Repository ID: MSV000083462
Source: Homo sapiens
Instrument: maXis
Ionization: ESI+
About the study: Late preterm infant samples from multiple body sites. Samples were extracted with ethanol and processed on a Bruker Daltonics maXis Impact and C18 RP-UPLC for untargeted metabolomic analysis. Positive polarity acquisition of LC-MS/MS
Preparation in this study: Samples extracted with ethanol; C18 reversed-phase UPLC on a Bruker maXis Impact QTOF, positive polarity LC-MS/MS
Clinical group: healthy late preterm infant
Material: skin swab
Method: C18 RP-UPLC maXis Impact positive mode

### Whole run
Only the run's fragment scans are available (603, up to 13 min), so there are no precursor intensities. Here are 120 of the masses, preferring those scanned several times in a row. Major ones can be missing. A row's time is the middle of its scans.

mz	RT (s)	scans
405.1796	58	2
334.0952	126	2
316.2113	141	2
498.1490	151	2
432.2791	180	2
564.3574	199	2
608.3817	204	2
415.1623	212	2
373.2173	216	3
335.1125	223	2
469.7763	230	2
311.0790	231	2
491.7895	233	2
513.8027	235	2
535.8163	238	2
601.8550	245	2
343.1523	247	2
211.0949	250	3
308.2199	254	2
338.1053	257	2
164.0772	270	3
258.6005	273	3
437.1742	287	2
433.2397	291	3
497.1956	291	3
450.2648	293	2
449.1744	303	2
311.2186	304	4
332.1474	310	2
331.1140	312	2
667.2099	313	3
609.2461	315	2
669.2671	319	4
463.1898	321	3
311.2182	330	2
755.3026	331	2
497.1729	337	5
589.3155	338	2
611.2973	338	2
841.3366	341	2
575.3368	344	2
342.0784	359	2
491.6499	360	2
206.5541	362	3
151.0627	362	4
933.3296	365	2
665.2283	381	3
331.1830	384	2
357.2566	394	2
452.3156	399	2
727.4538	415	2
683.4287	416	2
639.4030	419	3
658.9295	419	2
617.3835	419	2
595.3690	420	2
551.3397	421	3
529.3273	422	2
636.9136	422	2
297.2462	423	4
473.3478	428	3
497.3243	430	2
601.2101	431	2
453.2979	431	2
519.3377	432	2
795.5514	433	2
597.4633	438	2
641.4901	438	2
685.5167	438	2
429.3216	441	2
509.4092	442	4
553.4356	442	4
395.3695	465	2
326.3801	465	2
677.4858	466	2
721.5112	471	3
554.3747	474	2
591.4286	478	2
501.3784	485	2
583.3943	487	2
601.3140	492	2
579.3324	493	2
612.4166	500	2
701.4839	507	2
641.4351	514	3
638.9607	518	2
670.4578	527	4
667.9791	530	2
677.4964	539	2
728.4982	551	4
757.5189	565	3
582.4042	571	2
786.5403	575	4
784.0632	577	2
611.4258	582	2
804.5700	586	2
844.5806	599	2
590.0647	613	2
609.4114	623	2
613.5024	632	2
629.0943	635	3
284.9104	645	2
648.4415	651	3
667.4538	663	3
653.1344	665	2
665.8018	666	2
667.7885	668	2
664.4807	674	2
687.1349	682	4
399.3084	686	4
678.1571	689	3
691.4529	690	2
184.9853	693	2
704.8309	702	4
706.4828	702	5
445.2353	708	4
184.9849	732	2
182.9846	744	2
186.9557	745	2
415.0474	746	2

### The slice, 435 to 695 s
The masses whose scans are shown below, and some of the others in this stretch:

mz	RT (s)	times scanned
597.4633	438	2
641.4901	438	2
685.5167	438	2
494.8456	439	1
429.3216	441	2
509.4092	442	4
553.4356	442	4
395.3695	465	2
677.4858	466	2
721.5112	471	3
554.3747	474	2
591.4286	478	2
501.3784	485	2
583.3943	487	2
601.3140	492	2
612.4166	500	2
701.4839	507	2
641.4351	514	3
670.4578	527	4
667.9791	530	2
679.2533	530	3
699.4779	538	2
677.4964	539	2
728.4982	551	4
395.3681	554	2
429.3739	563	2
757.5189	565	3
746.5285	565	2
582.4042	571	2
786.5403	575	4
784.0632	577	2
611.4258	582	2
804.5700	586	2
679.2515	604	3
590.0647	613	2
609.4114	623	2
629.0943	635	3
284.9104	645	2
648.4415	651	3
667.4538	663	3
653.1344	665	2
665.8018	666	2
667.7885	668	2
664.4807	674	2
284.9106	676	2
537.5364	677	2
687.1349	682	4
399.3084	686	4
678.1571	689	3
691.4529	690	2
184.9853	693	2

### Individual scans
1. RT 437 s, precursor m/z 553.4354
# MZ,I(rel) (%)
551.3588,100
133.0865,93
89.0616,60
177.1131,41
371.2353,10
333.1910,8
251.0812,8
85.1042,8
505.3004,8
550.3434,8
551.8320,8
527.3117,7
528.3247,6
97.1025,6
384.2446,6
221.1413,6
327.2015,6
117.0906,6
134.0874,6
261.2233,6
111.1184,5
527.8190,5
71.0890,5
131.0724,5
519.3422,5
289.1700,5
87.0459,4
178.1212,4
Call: Ion C29H61O9+, likely [M+H]+ of C29H60O9; structure open. (p = 0.93). Class: Organooxygen compounds.
Peaks: 327.2015 = C14H31O8+ | 261.2233 = C18H29O+ | 221.1413 = C10H21O5+ | 177.1131 = C8H17O4+ | 133.0865 = C6H13O3+ | 117.0906 = C6H13O2+ | 111.1184 = C8H15+ | 97.1025 = C7H13+ | 89.0616 = C4H9O2+ | 87.0459 = C4H7O2+
Possible structures for C29H60O9 [M+H]+ (probability): 0.24 CCCCCCCCCCCCCOCCOCCOCCOCCOCCOCCOCCOCCO | 0.76 not listed

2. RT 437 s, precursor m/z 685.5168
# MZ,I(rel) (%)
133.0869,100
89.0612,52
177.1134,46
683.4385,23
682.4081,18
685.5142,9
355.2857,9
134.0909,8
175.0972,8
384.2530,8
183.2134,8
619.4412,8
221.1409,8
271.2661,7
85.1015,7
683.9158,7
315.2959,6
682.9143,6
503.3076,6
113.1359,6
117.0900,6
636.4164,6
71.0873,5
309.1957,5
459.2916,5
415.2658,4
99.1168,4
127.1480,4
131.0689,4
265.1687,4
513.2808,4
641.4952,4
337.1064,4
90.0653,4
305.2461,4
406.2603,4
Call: Ion C35H73O12+, likely [M+H]+ of C35H72O12; structure open. (p = 0.88). Class: Organooxygen compounds.
Peaks: 685.5142 = C35H73O12+ precursor | 619.4412 = C33H63O10+ | 503.3076 = C22H47O12+ | 355.2857 = C21H39O4+ | 271.2661 = C17H35O2+ | 221.1409 = C10H21O5+ | 177.1134 = C8H17O4+ | 175.0972 = C8H15O4+ | 133.0869 = C6H13O3+ | 131.0689 = C6H11O3+ | 127.1480 = C9H19+ | 117.0900 = C6H13O2+ | 99.1168 = C7H15+ | 89.0612 = C4H9O2+ | 85.1015 = C6H13+ | 71.0873 = C5H11+
Possible structures for C35H72O12 [M+H]+ (probability): 0.42 CCCCCCCCCCCCCOCCOCCOCCOCCOCCOCCOCCOCCOCCOCCOCCO | 0.05 CC(C)CCCCCCCCCCOCCOCCOCCOCCOCCOCCOCCOCCOCCOCCOCCO | 0.53 not listed

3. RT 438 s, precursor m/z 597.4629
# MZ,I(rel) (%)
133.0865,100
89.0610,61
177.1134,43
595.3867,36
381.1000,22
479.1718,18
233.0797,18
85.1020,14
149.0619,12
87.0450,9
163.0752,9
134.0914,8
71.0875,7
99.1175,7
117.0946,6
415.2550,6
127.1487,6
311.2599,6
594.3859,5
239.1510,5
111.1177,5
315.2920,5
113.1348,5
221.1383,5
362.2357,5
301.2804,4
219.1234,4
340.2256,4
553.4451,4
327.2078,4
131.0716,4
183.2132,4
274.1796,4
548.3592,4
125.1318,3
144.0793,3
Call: Ion C31H65O10+, likely [M+H]+ of C31H64O10; structure open. (p = 0.82). Class: Organooxygen compounds. A better scan would help confirm this.
Peaks: 415.2550 = C18H39O10+ | 315.2920 = C19H39O3+ | 311.2599 = C19H35O3+ | 239.1510 = C10H23O6+ | 221.1383 = C10H21O5+ | 219.1234 = C10H19O5+ | 177.1134 = C8H17O4+ | 163.0752 = C10H11O2+ | 149.0619 = C9H9O2+ | 133.0865 = C6H13O3+ | 127.1487 = C9H19+ | 111.1177 = C8H15+ | 99.1175 = C7H15+ | 89.0610 = C4H9O2+ | 87.0450 = C4H7O2+ | 85.1020 = C6H13+ | 71.0875 = C5H11+
Possible structures for C31H64O10 [M+H]+ (probability): 0.21 CCCCCCCCCCCCCOCCOCCOCCOCCOCCOCCOCCOCCOCCO | 0.03 CC(C)CCCCCCCCCCOCCOCCOCCOCCOCCOCCOCCOCCOCCO | 0.03 CCCCCCCCCCC(C)COCCOCCOCCOCCOCCOCCOCCOCCOCCO | 0.73 not listed

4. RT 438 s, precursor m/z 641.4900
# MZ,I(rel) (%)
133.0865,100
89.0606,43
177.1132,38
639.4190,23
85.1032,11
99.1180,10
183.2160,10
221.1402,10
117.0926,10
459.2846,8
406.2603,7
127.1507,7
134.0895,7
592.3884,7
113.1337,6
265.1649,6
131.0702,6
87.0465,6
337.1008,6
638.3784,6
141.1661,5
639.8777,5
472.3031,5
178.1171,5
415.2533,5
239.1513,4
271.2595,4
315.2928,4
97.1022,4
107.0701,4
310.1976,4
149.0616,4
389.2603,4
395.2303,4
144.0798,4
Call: [M+H]+ of C33H68O11; a weak lead is C13-Alcohol-10-ethoxylate, CCCCCCCCCCCCCOCCOCCOCCOCCOCCOCCOCCOCCOCCOCCO or something close to it. (p = 0.51). Class: Organooxygen compounds.
Peaks: 459.2846 = C20H43O11+ | 415.2533 = C18H39O10+ | 315.2928 = C19H39O3+ | 265.1649 = C12H25O6+ | 239.1513 = C10H23O6+ | 221.1402 = C10H21O5+ | 177.1132 = C8H17O4+ | 133.0865 = C6H13O3+ | 131.0702 = C6H11O3+ | 117.0926 = C6H13O2+ | 113.1337 = C8H17+ | 107.0701 = C4H11O3+ | 99.1180 = C7H15+ | 97.1022 = C7H13+ | 89.0606 = C4H9O2+ | 85.1032 = C6H13+
Possible structures for C33H68O11 [M+H]+ (probability): 0.34 C13-Alcohol-10-ethoxylate, CCCCCCCCCCCCCOCCOCCOCCOCCOCCOCCOCCOCCOCCOCCO | 0.03 CC(C)CCCCCCCCCCOCCOCCOCCOCCOCCOCCOCCOCCOCCOCCO | 0.63 not listed

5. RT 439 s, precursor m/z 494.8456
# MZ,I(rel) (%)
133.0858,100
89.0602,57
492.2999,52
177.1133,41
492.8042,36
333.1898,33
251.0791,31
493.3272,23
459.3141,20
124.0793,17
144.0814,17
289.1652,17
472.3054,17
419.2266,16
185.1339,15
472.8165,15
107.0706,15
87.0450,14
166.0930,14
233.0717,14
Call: By mass alone: 89.0602 C4H9O2+, 87.0450 C4H7O2+. Often a marker: 89.0602 (polyethylene glycol unit); isomers are possible.

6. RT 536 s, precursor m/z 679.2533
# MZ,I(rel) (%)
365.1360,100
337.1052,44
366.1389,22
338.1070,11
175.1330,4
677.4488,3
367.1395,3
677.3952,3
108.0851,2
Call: Formula candidates: C40H39O10+ 0.19.

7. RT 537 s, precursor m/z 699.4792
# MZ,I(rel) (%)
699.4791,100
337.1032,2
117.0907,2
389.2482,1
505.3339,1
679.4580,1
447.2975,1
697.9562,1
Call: Tentative composition C38H69NO8P+. What was isolated is the M+1 isotope of that ion. (p = 0.58)

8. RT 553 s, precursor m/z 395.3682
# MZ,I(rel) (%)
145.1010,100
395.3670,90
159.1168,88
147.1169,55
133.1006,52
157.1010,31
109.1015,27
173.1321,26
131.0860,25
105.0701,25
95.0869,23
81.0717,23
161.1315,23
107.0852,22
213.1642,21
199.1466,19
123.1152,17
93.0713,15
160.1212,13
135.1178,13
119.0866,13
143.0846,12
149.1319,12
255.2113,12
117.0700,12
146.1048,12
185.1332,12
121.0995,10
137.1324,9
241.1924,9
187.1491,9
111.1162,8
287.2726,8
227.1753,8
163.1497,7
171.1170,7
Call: Ion C29H47+, likely [M+H-2H2O]+ of C29H50O2; structure open. (p = 0.90). Class: Steroids and steroid derivatives.
Peaks: 395.3670 = C29H47+ precursor | 287.2726 = C21H35+ | 255.2113 = C19H27+ | 213.1642 = C16H21+ | 199.1466 = C15H19+ | 187.1491 = C14H19+ | 185.1332 = C14H17+ | 173.1321 = C13H17+ | 171.1170 = C13H15+ | 163.1497 = C12H19+ | 161.1315 = C12H17+ | 159.1168 = C12H15+ | 157.1010 = C12H13+ | 149.1319 = C11H17+ | 147.1169 = C11H15+ | 145.1010 = C11H13+ | 143.0846 = C11H11+ | 137.1324 = C10H17+ | 135.1178 = C10H15+ | 133.1006 = C10H13+ | 131.0860 = C10H11+ | 123.1152 = C9H15+ | 121.0995 = C9H13+ | 119.0866 = C9H11+ | 117.0700 = C9H9+ | 111.1162 = C8H15+ | 109.1015 = C8H13+ | 107.0852 = C8H11+ | 105.0701 = C8H9+ | 95.0869 = C7H11+ | 93.0713 = C7H9+ | 81.0717 = C6H9+

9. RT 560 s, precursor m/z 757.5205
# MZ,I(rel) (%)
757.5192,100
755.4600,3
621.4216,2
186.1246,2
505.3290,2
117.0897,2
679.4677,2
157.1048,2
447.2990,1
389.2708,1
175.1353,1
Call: Tentative composition C42H75N2NaO6P+. Another ion of the same compound would help confirm this.

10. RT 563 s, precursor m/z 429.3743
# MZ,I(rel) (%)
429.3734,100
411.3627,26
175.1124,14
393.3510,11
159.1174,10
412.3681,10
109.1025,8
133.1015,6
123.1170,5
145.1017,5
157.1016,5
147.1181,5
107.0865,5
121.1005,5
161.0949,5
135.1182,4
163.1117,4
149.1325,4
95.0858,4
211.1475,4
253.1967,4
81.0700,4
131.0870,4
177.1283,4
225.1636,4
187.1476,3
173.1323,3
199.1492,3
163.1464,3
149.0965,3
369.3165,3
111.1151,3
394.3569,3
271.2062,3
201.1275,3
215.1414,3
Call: [M+H]+ of C29H48O2; a weak lead is CCC(CCC(C)C1CCC2C3C(=O)C=C4CC(O)CCC4(C)C3CCC12C)C(C)C or something close to it. (p = 0.51). Class: Steroids and steroid derivatives.
Peaks: 429.3734 = C29H49O2+ precursor | 411.3627 = C29H47O+ (loss of H2O) | 393.3510 = C29H45+ (loss of 2 H2O) | 369.3165 = C26H41O+ (loss of C3H8O) | 271.2062 = C19H27O+ | 225.1636 = C17H21+ | 215.1414 = C15H19O+ | 211.1475 = C16H19+ | 201.1275 = C14H17O+ | 199.1492 = C15H19+ | 187.1476 = C14H19+ | 177.1283 = C12H17O+ | 175.1124 = C12H15O+ | 173.1323 = C13H17+ | 163.1117 = C11H15O+ | 161.0949 = C11H13O+ | 159.1174 = C12H15+ | 157.1016 = C12H13+ | 149.1325 = C11H17+ | 149.0965 = C10H13O+ | 147.1181 = C11H15+ | 145.1017 = C11H13+ | 135.1182 = C10H15+ | 133.1015 = C10H13+ | 131.0870 = C10H11+ | 123.1170 = C9H15+ | 121.1005 = C9H13+ | 111.1151 = C8H15+ | 109.1025 = C8H13+ | 107.0865 = C8H11+ | 95.0858 = C7H11+ | 81.0700 = C6H9+
Possible structures for C29H48O2 [M+H]+ (probability): 0.35 CCC(CCC(C)C1CCC2C3C(=O)C=C4CC(O)CCC4(C)C3CCC12C)C(C)C | 0.07 CCC(CCC(C)C1CCC2C3C(C=O)=C4CC(O)CCC4(C)C3CCC12C)C(C)C | 0.05 Stigmastane-3,6-dione, CCC(CCC(C)C1CCC2C3CC(=O)C4CC(=O)CCC4(C)C3CCC12C)C(C)C | 0.53 not listed

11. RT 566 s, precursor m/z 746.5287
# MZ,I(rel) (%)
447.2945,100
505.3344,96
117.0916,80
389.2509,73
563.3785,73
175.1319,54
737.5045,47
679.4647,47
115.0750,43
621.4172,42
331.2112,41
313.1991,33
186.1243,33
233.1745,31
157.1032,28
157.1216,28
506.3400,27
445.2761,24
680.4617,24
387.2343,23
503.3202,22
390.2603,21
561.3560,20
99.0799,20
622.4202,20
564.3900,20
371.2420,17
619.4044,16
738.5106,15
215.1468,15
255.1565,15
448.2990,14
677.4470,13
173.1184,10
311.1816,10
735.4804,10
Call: Formula candidates: C40H77NO9P+ 0.09.

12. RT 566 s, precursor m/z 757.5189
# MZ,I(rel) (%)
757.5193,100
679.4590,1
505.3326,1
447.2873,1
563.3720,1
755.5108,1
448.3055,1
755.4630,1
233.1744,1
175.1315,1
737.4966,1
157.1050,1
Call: Tentative composition C42H75N2NaO6P+. Another ion of the same compound would help confirm this.

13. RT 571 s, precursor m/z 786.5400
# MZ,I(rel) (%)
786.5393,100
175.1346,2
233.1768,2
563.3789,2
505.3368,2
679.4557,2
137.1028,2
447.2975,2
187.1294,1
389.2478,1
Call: Tentative composition C44H78NNaO7P+. Another ion of the same compound would help confirm this.

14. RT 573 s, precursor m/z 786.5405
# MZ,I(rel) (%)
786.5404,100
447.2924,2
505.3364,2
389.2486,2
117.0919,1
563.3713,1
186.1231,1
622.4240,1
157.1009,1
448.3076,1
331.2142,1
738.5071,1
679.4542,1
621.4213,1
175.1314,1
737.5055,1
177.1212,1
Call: Probably PC O-36:6, C44H78NO7P, as [M+Na]+. Another ion of the same compound would help confirm this. (p = 0.71).
Peaks: 786.5404 = C44H78NNaO7P+ precursor | 621.4213 = C34H63NaO6P+ | 175.1314 = C9H19O3+ | 117.0919 = C6H13O2+

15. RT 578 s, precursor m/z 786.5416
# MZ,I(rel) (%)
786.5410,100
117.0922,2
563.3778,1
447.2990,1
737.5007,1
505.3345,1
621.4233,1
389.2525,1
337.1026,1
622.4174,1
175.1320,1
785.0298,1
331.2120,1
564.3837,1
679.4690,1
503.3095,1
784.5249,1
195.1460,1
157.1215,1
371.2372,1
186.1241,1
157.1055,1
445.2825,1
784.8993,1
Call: Probably PC O-36:6, C44H78NO7P, as [M+Na]+. Another ion of the same compound would help confirm this. (p = 0.76).
Peaks: 786.5410 = C44H78NNaO7P+ precursor | 186.1241 = C11H17NNa+ | 175.1320 = C9H19O3+ | 157.1215 = C9H17O2+ | 117.0922 = C6H13O2+

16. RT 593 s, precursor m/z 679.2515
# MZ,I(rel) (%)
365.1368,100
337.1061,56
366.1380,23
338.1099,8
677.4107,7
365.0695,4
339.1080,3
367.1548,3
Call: Formula candidates: C40H39O10+ 0.11.

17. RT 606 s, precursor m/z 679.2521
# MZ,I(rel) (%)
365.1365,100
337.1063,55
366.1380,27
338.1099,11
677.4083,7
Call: Formula candidates: C40H39O10+ 0.09.

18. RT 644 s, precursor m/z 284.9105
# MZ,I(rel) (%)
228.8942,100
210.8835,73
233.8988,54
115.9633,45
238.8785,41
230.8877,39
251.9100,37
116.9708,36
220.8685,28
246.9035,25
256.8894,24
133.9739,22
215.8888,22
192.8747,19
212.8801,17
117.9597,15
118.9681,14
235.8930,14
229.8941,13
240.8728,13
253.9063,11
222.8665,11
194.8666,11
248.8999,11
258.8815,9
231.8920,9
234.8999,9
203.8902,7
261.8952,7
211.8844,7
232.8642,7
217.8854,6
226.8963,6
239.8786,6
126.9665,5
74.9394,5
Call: Reads as inorganic or metal-containing ion. (p = 0.80)

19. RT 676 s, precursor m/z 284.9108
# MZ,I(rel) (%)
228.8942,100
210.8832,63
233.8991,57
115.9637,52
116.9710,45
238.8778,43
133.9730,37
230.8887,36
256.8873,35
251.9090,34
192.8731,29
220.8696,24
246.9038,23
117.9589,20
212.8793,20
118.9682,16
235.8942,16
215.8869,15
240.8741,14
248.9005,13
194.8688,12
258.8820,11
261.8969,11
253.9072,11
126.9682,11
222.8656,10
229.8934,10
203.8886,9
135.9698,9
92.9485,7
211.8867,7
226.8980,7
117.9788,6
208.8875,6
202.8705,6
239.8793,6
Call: Reads as inorganic or metal-containing ion. (p = 0.80)

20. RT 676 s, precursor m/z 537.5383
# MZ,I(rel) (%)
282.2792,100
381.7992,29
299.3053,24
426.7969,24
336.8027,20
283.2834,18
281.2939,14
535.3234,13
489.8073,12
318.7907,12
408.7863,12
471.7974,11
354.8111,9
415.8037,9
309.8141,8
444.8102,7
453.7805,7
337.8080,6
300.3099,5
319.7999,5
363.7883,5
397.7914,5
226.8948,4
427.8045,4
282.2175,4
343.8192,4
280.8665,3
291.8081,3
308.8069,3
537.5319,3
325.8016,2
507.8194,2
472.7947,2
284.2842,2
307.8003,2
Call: [M+H]+ of C34H68N2O2; a weak lead is N-[2-(hexadecanoylamino)ethyl]hexadecanamide, CCCCCCCCCCCCCCCC(=O)NCCNC(=O)CCCCCCCCCCCCCCC or something close to it. Much of the strong signal is not assigned to this ion.

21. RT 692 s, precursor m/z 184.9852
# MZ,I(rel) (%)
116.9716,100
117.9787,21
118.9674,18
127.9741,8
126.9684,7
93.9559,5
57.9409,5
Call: Reads as inorganic or metal-containing ion. (p = 0.80)

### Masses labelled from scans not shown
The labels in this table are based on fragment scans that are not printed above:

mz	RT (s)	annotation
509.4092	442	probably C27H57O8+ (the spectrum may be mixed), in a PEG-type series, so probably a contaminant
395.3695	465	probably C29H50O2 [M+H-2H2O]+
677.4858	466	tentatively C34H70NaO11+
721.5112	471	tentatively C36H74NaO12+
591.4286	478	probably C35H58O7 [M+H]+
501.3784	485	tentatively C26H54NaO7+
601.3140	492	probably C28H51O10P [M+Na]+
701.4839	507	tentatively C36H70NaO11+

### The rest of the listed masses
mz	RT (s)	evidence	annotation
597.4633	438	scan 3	probably C31H64O10 [M+H]+, in a PEG-type series, so probably a contaminant
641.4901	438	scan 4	tentatively C13-Alcohol-10-ethoxylate or an isomer, C33H68O11 [M+H]+, usually a lab contaminant
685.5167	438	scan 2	probably C35H72O12 [M+H]+, in a PEG-type series, so probably a contaminant
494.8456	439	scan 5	unlabelled
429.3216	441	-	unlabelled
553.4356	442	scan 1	probably C29H60O9 [M+H]+, in a PEG-type series, so probably a contaminant
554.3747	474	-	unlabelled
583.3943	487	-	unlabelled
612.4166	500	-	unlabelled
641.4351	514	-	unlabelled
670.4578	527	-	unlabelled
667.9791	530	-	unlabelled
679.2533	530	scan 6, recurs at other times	unlabelled (perhaps background, or a peak's tail)
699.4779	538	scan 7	perhaps an isotope peak of C38H69NO8P+
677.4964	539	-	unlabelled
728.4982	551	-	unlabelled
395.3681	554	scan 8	probably C29H50O2 [M+H-2H2O]+
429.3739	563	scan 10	tentatively CCC(CCC(C)C1CCC2C3C(=O)C=C4CC(O)CCC4(C)C3CCC12C)C(C)C or an isomer, C29H48O2 [M+H]+
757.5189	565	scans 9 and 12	tentatively C42H75N2NaO6P+
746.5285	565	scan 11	unlabelled
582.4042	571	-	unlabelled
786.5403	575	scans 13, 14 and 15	likely PC O-36:6, C44H78NO7P [M+Na]+
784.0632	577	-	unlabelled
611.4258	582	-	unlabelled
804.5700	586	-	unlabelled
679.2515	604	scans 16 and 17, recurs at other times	unlabelled (perhaps background, or a peak's tail)
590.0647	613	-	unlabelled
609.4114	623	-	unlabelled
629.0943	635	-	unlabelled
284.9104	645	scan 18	probably an inorganic or metal-containing ion
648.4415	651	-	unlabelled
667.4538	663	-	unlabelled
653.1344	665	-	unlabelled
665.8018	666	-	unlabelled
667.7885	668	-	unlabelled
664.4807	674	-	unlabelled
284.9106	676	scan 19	probably an inorganic or metal-containing ion
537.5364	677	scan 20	tentatively N-[2-(hexadecanoylamino)ethyl]hexadecanamide or an isomer, C34H68N2O2 [M+H]+ (the spectrum may be mixed), usually a lab contaminant
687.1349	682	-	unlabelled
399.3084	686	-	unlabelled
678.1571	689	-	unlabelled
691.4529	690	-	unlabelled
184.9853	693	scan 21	probably an inorganic or metal-containing ion